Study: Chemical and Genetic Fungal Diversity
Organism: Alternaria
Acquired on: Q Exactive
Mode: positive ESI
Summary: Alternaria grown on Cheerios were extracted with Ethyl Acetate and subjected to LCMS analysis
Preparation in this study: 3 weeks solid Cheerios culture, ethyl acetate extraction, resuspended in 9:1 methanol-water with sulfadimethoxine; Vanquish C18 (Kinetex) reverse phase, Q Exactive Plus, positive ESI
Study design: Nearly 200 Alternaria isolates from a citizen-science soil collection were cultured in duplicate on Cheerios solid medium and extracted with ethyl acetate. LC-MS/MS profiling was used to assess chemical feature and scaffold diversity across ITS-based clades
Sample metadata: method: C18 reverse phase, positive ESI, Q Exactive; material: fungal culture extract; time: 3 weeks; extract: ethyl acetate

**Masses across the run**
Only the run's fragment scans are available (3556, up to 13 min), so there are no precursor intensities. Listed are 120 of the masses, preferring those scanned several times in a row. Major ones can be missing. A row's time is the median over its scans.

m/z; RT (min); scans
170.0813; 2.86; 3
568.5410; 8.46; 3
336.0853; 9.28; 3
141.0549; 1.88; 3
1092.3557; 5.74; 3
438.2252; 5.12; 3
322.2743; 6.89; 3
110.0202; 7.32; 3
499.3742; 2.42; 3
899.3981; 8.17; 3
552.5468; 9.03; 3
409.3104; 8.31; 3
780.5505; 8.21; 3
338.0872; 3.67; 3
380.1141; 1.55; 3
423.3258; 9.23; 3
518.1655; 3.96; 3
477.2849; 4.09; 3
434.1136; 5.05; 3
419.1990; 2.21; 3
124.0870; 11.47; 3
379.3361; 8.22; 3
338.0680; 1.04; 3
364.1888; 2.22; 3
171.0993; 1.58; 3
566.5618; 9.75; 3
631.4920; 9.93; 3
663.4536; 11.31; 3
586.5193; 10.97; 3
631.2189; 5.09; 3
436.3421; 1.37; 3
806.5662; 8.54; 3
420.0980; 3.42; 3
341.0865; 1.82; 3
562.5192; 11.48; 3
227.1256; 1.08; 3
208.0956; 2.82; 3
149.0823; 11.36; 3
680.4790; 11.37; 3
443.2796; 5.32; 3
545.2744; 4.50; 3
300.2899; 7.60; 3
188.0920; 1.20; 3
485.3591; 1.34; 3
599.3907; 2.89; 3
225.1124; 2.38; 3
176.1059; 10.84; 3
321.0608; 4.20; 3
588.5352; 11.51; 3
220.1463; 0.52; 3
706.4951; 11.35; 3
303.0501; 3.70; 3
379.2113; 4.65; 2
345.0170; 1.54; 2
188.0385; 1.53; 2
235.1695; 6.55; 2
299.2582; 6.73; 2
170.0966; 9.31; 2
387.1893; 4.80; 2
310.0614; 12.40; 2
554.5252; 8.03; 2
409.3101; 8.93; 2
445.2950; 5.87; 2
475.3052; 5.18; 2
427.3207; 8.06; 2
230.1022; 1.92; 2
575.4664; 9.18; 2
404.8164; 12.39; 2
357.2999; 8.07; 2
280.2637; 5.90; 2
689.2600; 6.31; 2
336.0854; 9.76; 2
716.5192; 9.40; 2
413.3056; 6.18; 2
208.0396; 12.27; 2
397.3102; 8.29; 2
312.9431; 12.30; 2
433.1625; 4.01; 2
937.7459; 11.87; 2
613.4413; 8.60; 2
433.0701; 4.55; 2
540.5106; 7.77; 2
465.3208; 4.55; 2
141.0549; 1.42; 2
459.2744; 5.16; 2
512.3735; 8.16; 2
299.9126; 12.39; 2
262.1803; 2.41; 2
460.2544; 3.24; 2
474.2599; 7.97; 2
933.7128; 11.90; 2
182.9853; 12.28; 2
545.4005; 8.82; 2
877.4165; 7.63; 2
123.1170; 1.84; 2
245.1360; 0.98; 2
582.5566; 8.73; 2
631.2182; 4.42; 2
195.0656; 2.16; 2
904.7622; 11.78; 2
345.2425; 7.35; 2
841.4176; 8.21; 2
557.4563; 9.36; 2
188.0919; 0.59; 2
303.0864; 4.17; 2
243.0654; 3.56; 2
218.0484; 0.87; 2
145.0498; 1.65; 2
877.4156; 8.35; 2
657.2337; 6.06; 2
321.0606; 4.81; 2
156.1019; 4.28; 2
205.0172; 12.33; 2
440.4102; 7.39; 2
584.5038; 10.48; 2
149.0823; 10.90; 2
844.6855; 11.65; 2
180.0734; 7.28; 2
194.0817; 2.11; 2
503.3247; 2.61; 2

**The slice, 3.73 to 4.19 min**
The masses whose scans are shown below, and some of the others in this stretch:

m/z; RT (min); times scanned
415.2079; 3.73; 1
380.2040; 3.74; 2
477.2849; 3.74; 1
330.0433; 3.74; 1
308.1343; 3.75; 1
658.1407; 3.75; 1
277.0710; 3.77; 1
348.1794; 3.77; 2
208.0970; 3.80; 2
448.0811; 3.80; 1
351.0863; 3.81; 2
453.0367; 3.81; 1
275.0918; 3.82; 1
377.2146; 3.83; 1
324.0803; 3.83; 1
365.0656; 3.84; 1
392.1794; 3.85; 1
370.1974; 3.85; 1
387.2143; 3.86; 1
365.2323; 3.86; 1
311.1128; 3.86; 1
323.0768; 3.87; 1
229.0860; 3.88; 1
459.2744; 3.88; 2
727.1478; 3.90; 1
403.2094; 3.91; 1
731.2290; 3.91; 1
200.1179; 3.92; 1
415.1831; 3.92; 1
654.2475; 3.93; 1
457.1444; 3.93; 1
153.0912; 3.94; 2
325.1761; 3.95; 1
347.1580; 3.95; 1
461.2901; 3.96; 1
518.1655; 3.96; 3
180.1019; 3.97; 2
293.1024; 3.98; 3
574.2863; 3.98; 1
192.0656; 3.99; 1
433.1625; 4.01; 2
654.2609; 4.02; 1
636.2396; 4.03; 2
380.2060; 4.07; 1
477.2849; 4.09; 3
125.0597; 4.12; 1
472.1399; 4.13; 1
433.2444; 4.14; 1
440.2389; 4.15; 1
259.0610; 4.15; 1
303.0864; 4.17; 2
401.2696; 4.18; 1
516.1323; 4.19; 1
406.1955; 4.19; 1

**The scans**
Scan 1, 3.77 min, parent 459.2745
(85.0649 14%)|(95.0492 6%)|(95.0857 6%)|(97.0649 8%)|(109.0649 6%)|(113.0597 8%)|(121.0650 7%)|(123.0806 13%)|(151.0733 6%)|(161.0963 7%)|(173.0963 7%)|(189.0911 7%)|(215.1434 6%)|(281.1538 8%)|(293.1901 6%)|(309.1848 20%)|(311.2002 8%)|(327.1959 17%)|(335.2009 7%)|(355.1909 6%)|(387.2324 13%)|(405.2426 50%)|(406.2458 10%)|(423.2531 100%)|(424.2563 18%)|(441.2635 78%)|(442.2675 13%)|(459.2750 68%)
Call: Ion formula C27H39O6+; adduct and structure open. (p = 0.99). Class: Steroids and steroid derivatives.
Peak formulas, by exact mass:
- m/z 85.0649 C5H9O+
- m/z 95.0492 C6H7O+
- m/z 95.0857 C7H11+
- m/z 97.0649 C6H9O+
- m/z 109.0649 C7H9O+
- m/z 113.0597 C6H9O2+
- m/z 121.0650 C8H9O+
- m/z 123.0806 C8H11O+
- m/z 161.0963 C11H13O+
- m/z 173.0963 C12H13O+
- m/z 189.0911 C12H13O2+
- m/z 215.1434 C15H19O+
- m/z 281.1538 C19H21O2+ loss of C8H18O4
- m/z 293.1901 C21H25O+ loss of C6H14O5
- m/z 309.1848 C21H25O2+ loss of C6H14O4
- m/z 311.2002 C21H27O2+ loss of C6H12O4
- m/z 327.1959 C21H27O3+ loss of C6H12O3
- m/z 355.1909 C22H27O4+ loss of C5H12O2
- m/z 387.2324 C27H31O2+
- m/z 405.2426 C27H33O3+ loss of 3 H2O
- m/z 423.2531 C27H35O4+ loss of 2 H2O
- m/z 441.2635 C27H37O5+ loss of H2O
- m/z 459.2750 C27H39O6+ (precursor)

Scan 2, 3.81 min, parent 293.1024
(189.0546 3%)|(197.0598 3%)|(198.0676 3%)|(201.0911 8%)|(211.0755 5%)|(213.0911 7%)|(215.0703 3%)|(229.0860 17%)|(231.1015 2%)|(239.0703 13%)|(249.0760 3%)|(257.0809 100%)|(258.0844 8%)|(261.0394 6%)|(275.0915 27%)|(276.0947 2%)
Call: Neutral formula C15H16O6 ([M+H]+); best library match Altenuene, SMILES COc1cc(O)c2c(c1)C1=CC(O)C(O)CC1(C)OC2=O. Belongs to Benzopyrans.
Peak formulas, by exact mass:
- m/z 197.0598 C13H9O2+
- m/z 201.0911 C13H13O2+ loss of C2H4O4
- m/z 211.0755 C14H11O2+
- m/z 213.0911 C14H13O2+ loss of CH4O4
- m/z 215.0703 C13H11O3+ loss of C2H6O3
- m/z 229.0860 C14H13O3+ loss of CH2O2 + H2O
- m/z 231.1015 C14H15O3+ loss of CH2O3
- m/z 239.0703 C15H11O3+ loss of 3 H2O
- m/z 257.0809 C15H13O4+ loss of 2 H2O
- m/z 275.0915 C15H15O5+ loss of H2O

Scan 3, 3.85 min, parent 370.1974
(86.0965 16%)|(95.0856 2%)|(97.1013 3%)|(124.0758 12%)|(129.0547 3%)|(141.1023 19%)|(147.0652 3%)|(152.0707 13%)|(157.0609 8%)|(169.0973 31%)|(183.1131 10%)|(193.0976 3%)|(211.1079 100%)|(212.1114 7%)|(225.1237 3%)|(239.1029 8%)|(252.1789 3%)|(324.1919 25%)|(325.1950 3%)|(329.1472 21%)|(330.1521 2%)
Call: C17H28N3O6+; most likely C17H27N3O6 as [M+H]+. No structure assigned. (p = 0.80). Class: Carboxylic acids and derivatives.
Peak formulas, by exact mass:
- m/z 86.0965 C5H12N+
- m/z 124.0758 C7H10NO+
- m/z 141.1023 C7H13N2O+
- m/z 152.0707 C8H10NO2+
- m/z 157.0609 C6H9N2O3+
- m/z 169.0973 C8H13N2O2+
- m/z 183.1131 C9H15N2O2+ loss of C8H13NO4
- m/z 211.1079 C10H15N2O3+ loss of C7H13NO3
- m/z 239.1029 C11H15N2O4+ loss of C6H13NO2
- m/z 324.1919 C16H26N3O4+ loss of CH2O2

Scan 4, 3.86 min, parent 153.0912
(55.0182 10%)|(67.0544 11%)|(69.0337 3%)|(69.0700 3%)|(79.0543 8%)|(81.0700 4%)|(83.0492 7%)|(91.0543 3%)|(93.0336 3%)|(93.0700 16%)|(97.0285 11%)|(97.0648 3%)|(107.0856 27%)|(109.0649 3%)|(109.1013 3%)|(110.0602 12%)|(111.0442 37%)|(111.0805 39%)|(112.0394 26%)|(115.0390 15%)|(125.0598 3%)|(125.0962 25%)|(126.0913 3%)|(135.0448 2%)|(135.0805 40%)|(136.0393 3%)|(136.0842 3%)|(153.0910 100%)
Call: Ion formula C9H13O2+; adduct and structure open. (p = 1.00).
Peak formulas, by exact mass:
- m/z 55.0182 C3H3O+ loss of C6H10O
- m/z 67.0544 C5H7+ loss of C4H6O2
- m/z 69.0337 C4H5O+ loss of C5H8O
- m/z 69.0700 C5H9+ loss of C4H4O2
- m/z 79.0543 C6H7+ loss of C3H6O2
- m/z 81.0700 C6H9+ loss of C3H4O2
- m/z 83.0492 C5H7O+ loss of C4H6O
- m/z 91.0543 C7H7+ loss of C2H6O2
- m/z 93.0336 C6H5O+ loss of C3H8O
- m/z 93.0700 C7H9+ loss of C2H4O2
- m/z 97.0285 C5H5O2+ loss of C4H8
- m/z 97.0648 C6H9O+ loss of C3H4O
- m/z 107.0856 C8H11+ loss of CH2O2
- m/z 109.0649 C7H9O+ loss of C2H4O
- m/z 109.1013 C8H13+ loss of CO2
- m/z 111.0442 C6H7O2+ loss of C3H6
- m/z 111.0805 C7H11O+ loss of C2H2O
- m/z 125.0598 C7H9O2+ loss of C2H4
- m/z 125.0962 C8H13O+ loss of CO
- m/z 135.0805 C9H11O+ loss of H2O
- m/z 153.0910 C9H13O2+ (precursor)

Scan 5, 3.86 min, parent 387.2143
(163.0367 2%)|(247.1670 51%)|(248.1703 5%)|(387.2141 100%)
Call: C21H32NaO5+; most likely C21H32O5 as [M+Na]+. No structure assigned. (p = 0.98).
Peak formulas, by exact mass:
- m/z 247.1670 C14H24NaO2+ loss of C7H8O3
- m/z 387.2141 C21H32NaO5+ (precursor)
Candidates for C21H32O5 [M+Na]+, with the chance of each:
- Talarolutin B, CC1CC(=O)C2=C(O1)OC1(C)CCC3C(C)(C)C(O)CC(O)C3(C)C1C2 22%
- Tricycloalternarene 6a, CC(CCC(O)C(C)(C)O)C1=CCC2(C)OC3=C(CC12)C(=O)CCC3O 11%
- Tricycloalternarene E, CC(CO)CCCC(C)C1=CCC2(C)OC3=C(CC12O)C(=O)C(O)CC3 11%
- Tricycloalternarene 6b, CC(CCC(O)C(C)(C)O)C1=CCC2(C)OC3=C(CC12)C(=O)C(O)CC3 8%
- other 48%

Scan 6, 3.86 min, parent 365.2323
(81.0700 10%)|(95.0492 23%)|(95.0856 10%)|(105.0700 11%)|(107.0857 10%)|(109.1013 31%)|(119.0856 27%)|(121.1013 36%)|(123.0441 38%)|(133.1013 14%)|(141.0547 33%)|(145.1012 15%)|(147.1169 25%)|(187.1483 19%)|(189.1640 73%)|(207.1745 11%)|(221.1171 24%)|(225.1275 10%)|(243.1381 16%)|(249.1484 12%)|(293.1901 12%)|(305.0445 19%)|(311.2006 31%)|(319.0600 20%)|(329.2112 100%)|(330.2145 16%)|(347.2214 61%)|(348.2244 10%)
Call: Comes out with scan 5, and the two masses fit one molecule, C21H32O5, as [M+Na]+ there and [M+H]+ here. That would make the ion C21H33O5+.
Peak formulas, by exact mass:
- m/z 81.0700 C6H9+
- m/z 95.0492 C6H7O+
- m/z 95.0856 C7H11+
- m/z 105.0700 C8H9+
- m/z 107.0857 C8H11+
- m/z 109.1013 C8H13+
- m/z 119.0856 C9H11+
- m/z 121.1013 C9H13+
- m/z 123.0441 C7H7O2+
- m/z 133.1013 C10H13+
- m/z 141.0547 C7H9O3+
- m/z 145.1012 C11H13+
- m/z 147.1169 C11H15+
- m/z 187.1483 C14H19+ loss of C7H14O5
- m/z 189.1640 C14H21+ loss of C7H12O5
- m/z 207.1745 C14H23O+ loss of C7H10O4
- m/z 221.1171 C13H17O3+ loss of C8H16O2
- m/z 249.1484 C15H21O3+ loss of C6H12O2
- m/z 293.1901 C21H25O+
- m/z 311.2006 C21H27O2+ loss of 3 H2O
- m/z 329.2112 C21H29O3+ loss of 2 H2O
- m/z 347.2214 C21H31O4+ loss of H2O

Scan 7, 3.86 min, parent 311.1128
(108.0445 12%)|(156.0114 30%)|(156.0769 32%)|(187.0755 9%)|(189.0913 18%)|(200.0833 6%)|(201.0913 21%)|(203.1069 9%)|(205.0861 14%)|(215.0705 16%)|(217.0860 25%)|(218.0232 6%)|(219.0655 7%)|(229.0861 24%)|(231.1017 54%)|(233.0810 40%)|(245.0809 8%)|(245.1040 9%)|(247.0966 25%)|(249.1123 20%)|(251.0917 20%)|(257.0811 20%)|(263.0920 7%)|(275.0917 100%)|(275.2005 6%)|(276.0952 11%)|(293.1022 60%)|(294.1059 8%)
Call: Ion formula C15H19O7+; adduct and structure open. (p = 1.00).
Peak formulas, by exact mass:
- m/z 187.0755 C12H11O2+ loss of C3H8O5
- m/z 189.0913 C12H13O2+ loss of C3H6O5
- m/z 201.0913 C13H13O2+ loss of C2H6O5
- m/z 203.1069 C13H15O2+ loss of C2H4O5
- m/z 205.0861 C12H13O3+ loss of C3H6O4
- m/z 215.0705 C13H11O3+
- m/z 217.0860 C13H13O3+ loss of C2H6O4
- m/z 219.0655 C12H11O4+ loss of C3H8O3
- m/z 229.0861 C14H13O3+
- m/z 231.1017 C14H15O3+ loss of CH4O4
- m/z 233.0810 C13H13O4+ loss of C2H6O3
- m/z 245.0809 C14H13O4+
- m/z 247.0966 C14H15O4+ loss of CH2O2 + H2O
- m/z 249.1123 C14H17O4+ loss of CH2O3
- m/z 251.0917 C13H15O5+ loss of C2H4O2
- m/z 257.0811 C15H13O4+ loss of 3 H2O
- m/z 263.0920 C14H15O5+ loss of CH4O2
- m/z 275.0917 C15H15O5+ loss of 2 H2O
- m/z 293.1022 C15H17O6+ loss of H2O

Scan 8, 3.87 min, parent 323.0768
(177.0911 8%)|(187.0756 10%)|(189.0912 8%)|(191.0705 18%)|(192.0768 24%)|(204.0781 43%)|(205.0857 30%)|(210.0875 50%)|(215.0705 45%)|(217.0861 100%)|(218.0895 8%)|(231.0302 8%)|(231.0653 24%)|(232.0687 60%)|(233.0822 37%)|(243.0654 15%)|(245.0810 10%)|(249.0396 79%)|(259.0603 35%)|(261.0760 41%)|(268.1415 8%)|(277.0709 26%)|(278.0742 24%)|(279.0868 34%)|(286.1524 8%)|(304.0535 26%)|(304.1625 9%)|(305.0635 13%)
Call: C15H15O8+; most likely C15H14O8 as [M+H]+. No structure assigned. (p = 0.90).
Peak formulas, by exact mass:
- m/z 177.0911 C11H13O2+ loss of C4H2O6
- m/z 187.0756 C12H11O2+ loss of C3H4O6
- m/z 189.0912 C12H13O2+ loss of C3H2O6
- m/z 191.0705 C11H11O3+ loss of C4H4O5
- m/z 204.0781 C12H12O3+•
- m/z 205.0857 C12H13O3+ loss of C3H2O5
- m/z 215.0705 C13H11O3+ loss of C2H4O5
- m/z 217.0861 C13H13O3+ loss of C2H2O5
- m/z 231.0653 C13H11O4+ loss of C2H4O4
- m/z 243.0654 C14H11O4+ loss of CH4O4
- m/z 245.0810 C14H13O4+ loss of CH2O4
- m/z 249.0396 C12H9O6+ loss of C3H6O2
- m/z 259.0603 C14H11O5+ loss of CH2O2 + H2O
- m/z 261.0760 C14H13O5+ loss of CH2O3
- m/z 277.0709 C14H13O6+ loss of CH2O2
- m/z 279.0868 C14H15O6+ loss of CO2
Candidates for C15H14O8 [M+H]+, with the chance of each:
- COc1cc(OC)c2c(CC(C(=O)O)C(=O)O)cc(=O)oc2c1 7%
- Cc1cc(O)c2c(=O)c(C(O)C(=O)O)c(CCC(=O)O)oc2c1 5%
- Altenuic acid IV, COc1cc(O)c(C(=O)O)c(C(=CC(=O)O)C(C)=CC(=O)O)c1 4%
- COc1cc(O)c2c(c1)C1(CC(=O)OC1(C)CC(=O)O)OC2=O 3%
- other 81%

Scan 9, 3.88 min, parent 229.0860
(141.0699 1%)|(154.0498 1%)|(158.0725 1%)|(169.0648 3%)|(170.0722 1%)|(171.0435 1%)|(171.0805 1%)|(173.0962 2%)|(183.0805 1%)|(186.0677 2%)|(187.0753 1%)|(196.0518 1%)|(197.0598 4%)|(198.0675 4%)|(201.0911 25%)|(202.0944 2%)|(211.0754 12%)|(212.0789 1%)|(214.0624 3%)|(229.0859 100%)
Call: Ion formula C14H13O3+; adduct and structure open. (p = 1.00).
Peak formulas, by exact mass:
- m/z 141.0699 C11H9+ loss of C3H4O3
- m/z 169.0648 C12H9O+ loss of C2H4O2
- m/z 173.0962 C12H13O+ loss of C2O2
- m/z 183.0805 C13H11O+ loss of CH2O2
- m/z 187.0753 C12H11O2+ loss of C2H2O
- m/z 197.0598 C13H9O2+ loss of CH4O
- m/z 198.0675 C13H10O2+•
- m/z 201.0911 C13H13O2+ loss of CO
- m/z 211.0754 C14H11O2+ loss of H2O
- m/z 214.0624 C13H10O3+•
- m/z 229.0859 C14H13O3+ (precursor)

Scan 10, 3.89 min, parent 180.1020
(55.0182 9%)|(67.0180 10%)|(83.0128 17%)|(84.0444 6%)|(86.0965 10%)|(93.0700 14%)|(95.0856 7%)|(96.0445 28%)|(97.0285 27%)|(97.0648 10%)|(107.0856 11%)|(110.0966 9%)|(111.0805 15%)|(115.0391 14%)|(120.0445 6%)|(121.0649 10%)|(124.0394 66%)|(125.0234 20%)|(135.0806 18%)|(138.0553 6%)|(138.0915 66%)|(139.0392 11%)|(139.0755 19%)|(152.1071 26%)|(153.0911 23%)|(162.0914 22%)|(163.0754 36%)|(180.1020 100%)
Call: Ion formula probably C10H14NO2+. (p = 0.87).
Peak formulas, by exact mass:
- m/z 55.0182 C3H3O+ loss of C7H11NO
- m/z 67.0180 C4H3O+ loss of C6H11NO
- m/z 83.0128 C4H3O2+ loss of C6H11N
- m/z 84.0444 C4H6NO+ loss of C6H8O
- m/z 93.0700 C7H9+ loss of C3H5NO2
- m/z 95.0856 C7H11+ loss of C3H3NO2
- m/z 96.0445 C5H6NO+ loss of C5H8O
- m/z 97.0285 C5H5O2+ loss of C5H9N
- m/z 97.0648 C6H9O+ loss of C4H5NO
- m/z 107.0856 C8H11+ loss of C2H3NO2
- m/z 110.0966 C7H12N+ loss of C3H2O2
- m/z 111.0805 C7H11O+ loss of C3H3NO
- m/z 120.0445 C7H6NO+ loss of C3H8O
- m/z 121.0649 C8H9O+ loss of C2H5NO
- m/z 124.0394 C6H6NO2+ loss of C4H8
- m/z 135.0806 C9H11O+ loss of CH3NO
- m/z 138.0553 C7H8NO2+ loss of C3H6
- m/z 138.0915 C8H12NO+ loss of C2H2O
- m/z 139.0755 C8H11O2+ loss of C2H3N
- m/z 152.1071 C9H14NO+ loss of CO
- m/z 153.0911 C9H13O2+ loss of HCN
- m/z 162.0914 C10H12NO+ loss of H2O
- m/z 163.0754 C10H11O2+ loss of NH3
- m/z 180.1020 C10H14NO2+ (precursor)

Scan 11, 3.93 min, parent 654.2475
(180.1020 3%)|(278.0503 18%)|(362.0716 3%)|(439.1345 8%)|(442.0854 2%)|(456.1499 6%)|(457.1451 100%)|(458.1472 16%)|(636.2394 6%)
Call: No annotation.

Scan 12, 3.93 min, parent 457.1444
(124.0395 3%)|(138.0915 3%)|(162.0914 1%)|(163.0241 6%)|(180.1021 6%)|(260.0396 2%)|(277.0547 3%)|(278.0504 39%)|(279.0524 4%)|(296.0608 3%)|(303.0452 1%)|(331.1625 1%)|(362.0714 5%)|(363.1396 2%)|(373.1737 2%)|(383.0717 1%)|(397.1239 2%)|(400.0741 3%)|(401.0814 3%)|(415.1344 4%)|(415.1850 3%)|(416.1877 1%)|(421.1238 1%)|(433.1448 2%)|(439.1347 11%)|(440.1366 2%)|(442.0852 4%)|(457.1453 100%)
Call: Precursor loses H2O to 439.1347. Fragments with one fitting formula: 138.0915 C8H12NO+, 124.0395 C6H6NO2+. Tentative formulas, best first: C19H25N2O11+ 0.29.

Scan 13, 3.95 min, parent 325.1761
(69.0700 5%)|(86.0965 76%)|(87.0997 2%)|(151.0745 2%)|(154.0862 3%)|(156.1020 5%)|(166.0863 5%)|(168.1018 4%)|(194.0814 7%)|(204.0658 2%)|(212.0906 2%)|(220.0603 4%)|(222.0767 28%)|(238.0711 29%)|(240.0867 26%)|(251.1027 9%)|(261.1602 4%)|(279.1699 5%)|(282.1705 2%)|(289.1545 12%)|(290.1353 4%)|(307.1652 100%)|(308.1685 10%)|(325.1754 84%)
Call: C16H25N2O5+; most likely C16H24N2O5 as [M+H]+. No structure assigned. (p = 0.74).
Peak formulas, by exact mass:
- m/z 69.0700 C5H9+
- m/z 86.0965 C5H12N+
- m/z 156.1020 C8H14NO2+ loss of C8H11NO3
- m/z 166.0863 C9H12NO2+ loss of C7H13NO3
- m/z 168.1018 C9H14NO2+ loss of C7H11NO3
- m/z 194.0814 C10H12NO3+ loss of C6H13NO2
- m/z 222.0767 C11H12NO4+ loss of C5H13NO
- m/z 238.0711 C11H12NO5+ loss of C5H13N
- m/z 240.0867 C11H14NO5+ loss of C5H11N
- m/z 251.1027 C12H15N2O4+ loss of C4H10O
- m/z 279.1699 C15H23N2O3+ loss of CH2O2
- m/z 289.1545 C16H21N2O3+ loss of 2 H2O
- m/z 307.1652 C16H23N2O4+ loss of H2O
- m/z 325.1754 C16H25N2O5+ (precursor)

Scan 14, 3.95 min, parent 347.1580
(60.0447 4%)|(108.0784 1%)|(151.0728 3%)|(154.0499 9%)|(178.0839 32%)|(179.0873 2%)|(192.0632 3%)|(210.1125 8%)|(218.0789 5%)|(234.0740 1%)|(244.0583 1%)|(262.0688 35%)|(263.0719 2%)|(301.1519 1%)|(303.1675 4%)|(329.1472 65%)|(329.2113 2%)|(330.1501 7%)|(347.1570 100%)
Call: Elutes with scan 13, and together they fit one molecule, C16H24N2O5, as [M+H]+ there and [M+Na]+ here. So this ion is probably C16H24N2NaO5+.
Peak formulas, by exact mass:
- m/z 60.0447 C2H6NO+
- m/z 151.0728 C7H12NaO2+ loss of C9H12N2O3
- m/z 154.0499 C7H8NO3+ loss of C9H16NNaO2
- m/z 178.0839 C8H13NNaO2+ loss of C8H11NO3
- m/z 192.0632 C8H11NNaO3+ loss of C8H13NO2
- m/z 210.1125 C11H16NO3+ loss of C5H8NNaO2
- m/z 218.0789 C10H13NNaO3+ loss of C6H11NO2
- m/z 262.0688 C11H13NNaO5+ loss of C5H11N
- m/z 303.1675 C15H24N2NaO3+ loss of CO2
- m/z 329.1472 C16H22N2NaO4+ loss of H2O
- m/z 347.1570 C16H24N2NaO5+ (precursor)

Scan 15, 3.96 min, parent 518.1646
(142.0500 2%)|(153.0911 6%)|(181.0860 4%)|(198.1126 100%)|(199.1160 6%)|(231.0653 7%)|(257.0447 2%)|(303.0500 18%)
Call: Fragments with one fitting formula: 153.0911 C9H13O2+. Tentative formulas, best first: C25H28NO11+ 0.20.

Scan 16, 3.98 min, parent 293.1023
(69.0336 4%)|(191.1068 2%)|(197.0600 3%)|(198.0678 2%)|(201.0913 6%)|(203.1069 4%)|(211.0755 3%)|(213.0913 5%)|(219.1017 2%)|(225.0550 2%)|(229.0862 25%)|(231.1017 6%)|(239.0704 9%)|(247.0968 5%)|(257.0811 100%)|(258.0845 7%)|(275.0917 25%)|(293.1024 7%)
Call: Neutral formula C15H16O6 ([M+H]+); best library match Altenuene, SMILES O=C1OC2(C)CC(O)C(O)C=C2c2cc(OC)cc(O)c21. Class: Organoheterocyclic compounds > Benzopyrans.
Peak formulas, by exact mass:
- m/z 191.1068 C12H15O2+ loss of C3H2O4
- m/z 197.0600 C13H9O2+
- m/z 201.0913 C13H13O2+ loss of C2H4O4
- m/z 203.1069 C13H15O2+ loss of C2H2O4
- m/z 211.0755 C14H11O2+
- m/z 213.0913 C14H13O2+ loss of CH4O4
- m/z 219.1017 C13H15O3+ loss of C2H2O3
- m/z 225.0550 C14H9O3+
- m/z 229.0862 C14H13O3+ loss of CH2O2 + H2O
- m/z 231.1017 C14H15O3+ loss of CH2O3
- m/z 239.0704 C15H11O3+ loss of 3 H2O
- m/z 247.0968 C14H15O4+ loss of CH2O2
- m/z 257.0811 C15H13O4+ loss of 2 H2O
- m/z 275.0917 C15H15O5+ loss of H2O
- m/z 293.1024 C15H17O6+ (precursor)

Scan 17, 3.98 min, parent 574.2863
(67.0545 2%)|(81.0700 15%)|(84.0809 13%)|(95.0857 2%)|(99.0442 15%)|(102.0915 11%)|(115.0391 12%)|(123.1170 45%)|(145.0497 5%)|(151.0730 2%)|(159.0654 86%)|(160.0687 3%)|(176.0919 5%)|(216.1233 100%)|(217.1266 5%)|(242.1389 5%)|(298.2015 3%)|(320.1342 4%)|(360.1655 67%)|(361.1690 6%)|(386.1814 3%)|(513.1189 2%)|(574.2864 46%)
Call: Ion formula probably C27H44NO12+. (p = 0.78).
Peak formulas, by exact mass:
- m/z 81.0700 C6H9+
- m/z 84.0809 C5H10N+
- m/z 99.0442 C5H7O2+
- m/z 102.0915 C5H12NO+
- m/z 115.0391 C5H7O3+
- m/z 123.1170 C9H15+
- m/z 145.0497 C6H9O4+
- m/z 159.0654 C7H11O4+
- m/z 176.0919 C7H14NO4+
- m/z 216.1233 C10H18NO4+
- m/z 242.1389 C12H20NO4+
- m/z 360.1655 C16H26NO8+
- m/z 574.2864 C27H44NO12+ (precursor)

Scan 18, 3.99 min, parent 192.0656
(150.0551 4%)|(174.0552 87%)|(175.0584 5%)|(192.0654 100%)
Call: Ion formula C10H10NO3+; adduct and structure open. (p = 1.00).
Peak formulas, by exact mass:
- m/z 150.0551 C8H8NO2+ loss of C2H2O
- m/z 174.0552 C10H8NO2+ loss of H2O
- m/z 192.0654 C10H10NO3+ (precursor)

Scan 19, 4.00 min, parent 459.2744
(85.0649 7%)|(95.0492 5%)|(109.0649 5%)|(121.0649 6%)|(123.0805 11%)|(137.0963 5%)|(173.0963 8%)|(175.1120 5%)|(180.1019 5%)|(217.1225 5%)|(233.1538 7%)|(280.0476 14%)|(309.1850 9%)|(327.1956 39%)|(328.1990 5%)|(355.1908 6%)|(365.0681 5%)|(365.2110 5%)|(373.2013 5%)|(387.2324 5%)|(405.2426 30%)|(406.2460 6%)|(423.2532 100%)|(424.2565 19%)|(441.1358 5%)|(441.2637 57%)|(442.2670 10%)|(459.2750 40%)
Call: Ion formula C27H39O6+; adduct and structure open. (p = 0.99). Class: Steroids and steroid derivatives.
Peak formulas, by exact mass:
- m/z 85.0649 C5H9O+
- m/z 95.0492 C6H7O+
- m/z 109.0649 C7H9O+
- m/z 121.0649 C8H9O+
- m/z 123.0805 C8H11O+
- m/z 137.0963 C9H13O+
- m/z 173.0963 C12H13O+
- m/z 175.1120 C12H15O+
- m/z 217.1225 C14H17O2+
- m/z 233.1538 C15H21O2+
- m/z 309.1850 C21H25O2+ loss of C6H14O4
- m/z 327.1956 C21H27O3+ loss of C6H12O3
- m/z 355.1908 C22H27O4+ loss of C5H12O2
- m/z 365.2110 C24H29O3+
- m/z 373.2013 C22H29O5+ loss of C5H10O
- m/z 387.2324 C27H31O2+
- m/z 405.2426 C27H33O3+ loss of 3 H2O
- m/z 423.2532 C27H35O4+ loss of 2 H2O
- m/z 441.2637 C27H37O5+ loss of H2O
- m/z 459.2750 C27H39O6+ (precursor)

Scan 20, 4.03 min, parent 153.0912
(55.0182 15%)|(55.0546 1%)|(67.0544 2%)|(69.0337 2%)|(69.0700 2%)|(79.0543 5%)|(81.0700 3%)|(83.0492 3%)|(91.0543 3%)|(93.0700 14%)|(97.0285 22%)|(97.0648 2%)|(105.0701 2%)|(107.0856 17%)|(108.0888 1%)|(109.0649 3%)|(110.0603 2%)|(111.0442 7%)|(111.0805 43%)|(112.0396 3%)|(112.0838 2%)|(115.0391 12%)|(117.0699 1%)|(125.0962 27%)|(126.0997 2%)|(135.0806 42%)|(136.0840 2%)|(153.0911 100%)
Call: Ion formula C9H13O2+; adduct and structure open. (p = 1.00).
Peak formulas, by exact mass:
- m/z 55.0182 C3H3O+ loss of C6H10O
- m/z 67.0544 C5H7+ loss of C4H6O2
- m/z 69.0337 C4H5O+ loss of C5H8O
- m/z 69.0700 C5H9+ loss of C4H4O2
- m/z 79.0543 C6H7+ loss of C3H6O2
- m/z 81.0700 C6H9+ loss of C3H4O2
- m/z 83.0492 C5H7O+ loss of C4H6O
- m/z 91.0543 C7H7+ loss of C2H6O2
- m/z 93.0700 C7H9+ loss of C2H4O2
- m/z 97.0285 C5H5O2+ loss of C4H8
- m/z 97.0648 C6H9O+ loss of C3H4O
- m/z 107.0856 C8H11+ loss of CH2O2
- m/z 109.0649 C7H9O+ loss of C2H4O
- m/z 111.0442 C6H7O2+ loss of C3H6
- m/z 111.0805 C7H11O+ loss of C2H2O
- m/z 125.0962 C8H13O+ loss of CO
- m/z 135.0806 C9H11O+ loss of H2O
- m/z 153.0911 C9H13O2+ (precursor)

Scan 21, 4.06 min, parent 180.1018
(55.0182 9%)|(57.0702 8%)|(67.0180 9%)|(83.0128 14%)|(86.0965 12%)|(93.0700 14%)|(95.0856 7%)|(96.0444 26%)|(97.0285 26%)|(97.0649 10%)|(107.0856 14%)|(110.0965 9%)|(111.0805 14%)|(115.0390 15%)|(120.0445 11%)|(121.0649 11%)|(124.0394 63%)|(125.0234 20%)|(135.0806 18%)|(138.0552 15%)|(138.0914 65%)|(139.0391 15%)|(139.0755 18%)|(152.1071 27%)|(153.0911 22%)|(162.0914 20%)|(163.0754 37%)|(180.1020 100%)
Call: Ion formula probably C10H14NO2+. (p = 0.87).
Peak formulas, by exact mass:
- m/z 55.0182 C3H3O+ loss of C7H11NO
- m/z 57.0702 C4H9+ loss of C6H5NO2
- m/z 67.0180 C4H3O+ loss of C6H11NO
- m/z 83.0128 C4H3O2+ loss of C6H11N
- m/z 93.0700 C7H9+ loss of C3H5NO2
- m/z 95.0856 C7H11+ loss of C3H3NO2
- m/z 96.0444 C5H6NO+ loss of C5H8O
- m/z 97.0285 C5H5O2+ loss of C5H9N
- m/z 97.0649 C6H9O+ loss of C4H5NO
- m/z 107.0856 C8H11+ loss of C2H3NO2
- m/z 110.0965 C7H12N+ loss of C3H2O2
- m/z 111.0805 C7H11O+ loss of C3H3NO
- m/z 120.0445 C7H6NO+ loss of C3H8O
- m/z 121.0649 C8H9O+ loss of C2H5NO
- m/z 124.0394 C6H6NO2+ loss of C4H8
- m/z 135.0806 C9H11O+ loss of CH3NO
- m/z 138.0552 C7H8NO2+ loss of C3H6
- m/z 138.0914 C8H12NO+ loss of C2H2O
- m/z 139.0755 C8H11O2+ loss of C2H3N
- m/z 152.1071 C9H14NO+ loss of CO
- m/z 153.0911 C9H13O2+ loss of HCN
- m/z 162.0914 C10H12NO+ loss of H2O
- m/z 163.0754 C10H11O2+ loss of NH3
- m/z 180.1020 C10H14NO2+ (precursor)

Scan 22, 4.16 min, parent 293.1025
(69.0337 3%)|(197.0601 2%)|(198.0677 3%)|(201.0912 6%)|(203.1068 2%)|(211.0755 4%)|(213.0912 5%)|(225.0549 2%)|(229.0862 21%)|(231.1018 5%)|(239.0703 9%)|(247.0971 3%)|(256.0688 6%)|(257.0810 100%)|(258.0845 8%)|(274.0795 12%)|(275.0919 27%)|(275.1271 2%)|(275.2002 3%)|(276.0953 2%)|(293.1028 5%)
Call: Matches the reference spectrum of Altenuene. Formula C15H16O6, ion [M+H]+, structure COc1cc(O)c2c(c1)C1=CC(O)C(O)CC1(C)OC2=O. Belongs to Organoheterocyclic compounds / Benzopyrans.
Peak formulas, by exact mass:
- m/z 197.0601 C13H9O2+
- m/z 201.0912 C13H13O2+ loss of C2H4O4
- m/z 203.1068 C13H15O2+ loss of C2H2O4
- m/z 211.0755 C14H11O2+
- m/z 213.0912 C14H13O2+ loss of CH4O4
- m/z 225.0549 C14H9O3+
- m/z 229.0862 C14H13O3+ loss of CH2O2 + H2O
- m/z 231.1018 C14H15O3+ loss of CH2O3
- m/z 239.0703 C15H11O3+ loss of 3 H2O
- m/z 247.0971 C14H15O4+ loss of CH2O2
- m/z 257.0810 C15H13O4+ loss of 2 H2O
- m/z 275.0919 C15H15O5+ loss of H2O
- m/z 293.1028 C15H17O6+ (precursor)

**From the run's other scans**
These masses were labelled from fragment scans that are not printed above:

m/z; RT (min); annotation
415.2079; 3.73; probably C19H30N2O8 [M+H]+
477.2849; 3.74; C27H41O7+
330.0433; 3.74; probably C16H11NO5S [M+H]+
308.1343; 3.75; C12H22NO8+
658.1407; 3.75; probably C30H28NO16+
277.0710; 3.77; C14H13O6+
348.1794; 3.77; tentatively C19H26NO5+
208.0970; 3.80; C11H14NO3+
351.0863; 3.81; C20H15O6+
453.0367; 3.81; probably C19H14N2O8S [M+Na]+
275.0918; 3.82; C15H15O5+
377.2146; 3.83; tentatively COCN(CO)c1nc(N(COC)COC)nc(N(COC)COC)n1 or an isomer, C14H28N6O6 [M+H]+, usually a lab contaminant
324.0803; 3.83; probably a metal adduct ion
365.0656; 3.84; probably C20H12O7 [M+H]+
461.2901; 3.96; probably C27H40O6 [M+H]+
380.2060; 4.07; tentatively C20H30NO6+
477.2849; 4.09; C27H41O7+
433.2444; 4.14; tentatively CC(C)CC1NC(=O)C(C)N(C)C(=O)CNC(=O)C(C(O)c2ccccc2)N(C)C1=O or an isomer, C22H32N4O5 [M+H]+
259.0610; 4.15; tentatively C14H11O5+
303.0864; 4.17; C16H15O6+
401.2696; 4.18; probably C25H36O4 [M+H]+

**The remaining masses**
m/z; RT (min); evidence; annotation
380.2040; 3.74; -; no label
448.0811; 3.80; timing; probably [M+NH4]+ of the molecule that gives 453.0367 (C19H14N2O8S)
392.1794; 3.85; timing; probably [M+Na]+ of the molecule that gives 370.1974 (C17H27N3O6)
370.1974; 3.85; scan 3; probably C17H27N3O6 [M+H]+
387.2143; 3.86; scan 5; probably C21H32O5 [M+Na]+
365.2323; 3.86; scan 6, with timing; probably [M+H]+ of the molecule that gives 387.2143 (C21H32O5)
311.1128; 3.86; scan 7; C15H19O7+
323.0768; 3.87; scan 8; probably C15H14O8 [M+H]+
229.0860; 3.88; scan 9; C14H13O3+
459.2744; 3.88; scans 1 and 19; C27H39O6+
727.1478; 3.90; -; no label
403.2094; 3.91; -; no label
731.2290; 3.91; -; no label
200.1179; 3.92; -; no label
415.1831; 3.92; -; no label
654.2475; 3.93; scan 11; no label
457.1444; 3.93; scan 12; no label
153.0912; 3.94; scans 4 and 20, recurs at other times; C9H13O2+ (perhaps background, or a peak's tail)
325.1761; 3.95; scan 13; probably C16H24N2O5 [M+H]+
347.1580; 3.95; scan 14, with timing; probably [M+Na]+ of the molecule that gives 325.1761 (C16H24N2O5)
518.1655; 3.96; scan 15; no label
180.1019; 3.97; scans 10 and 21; tentatively C10H14NO2+
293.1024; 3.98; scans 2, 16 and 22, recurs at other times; putatively Altenuene, C15H16O6 [M+H]+ (perhaps background, or a peak's tail)
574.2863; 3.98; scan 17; tentatively C27H44NO12+
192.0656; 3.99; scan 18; C10H10NO3+
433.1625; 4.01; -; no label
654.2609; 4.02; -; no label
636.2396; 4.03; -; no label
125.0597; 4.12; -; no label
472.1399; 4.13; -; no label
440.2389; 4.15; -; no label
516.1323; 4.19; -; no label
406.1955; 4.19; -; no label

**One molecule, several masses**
- At 3.81 min, 2 masses probably come from one molecule, C19H14N2O8S: 453.0367 [M+Na]+ and 448.0811 [M+NH4]+.
- At 3.85 min, 2 masses probably come from one molecule, C17H27N3O6: 370.1974 [M+H]+ and 392.1794 [M+Na]+.
- At 3.86 min, 2 masses probably come from one molecule, C21H32O5: 387.2143 [M+Na]+ and 365.2323 [M+H]+.
- At 3.95 min, 2 masses probably come from one molecule, C16H24N2O5: 325.1761 [M+H]+ and 347.1580 [M+Na]+.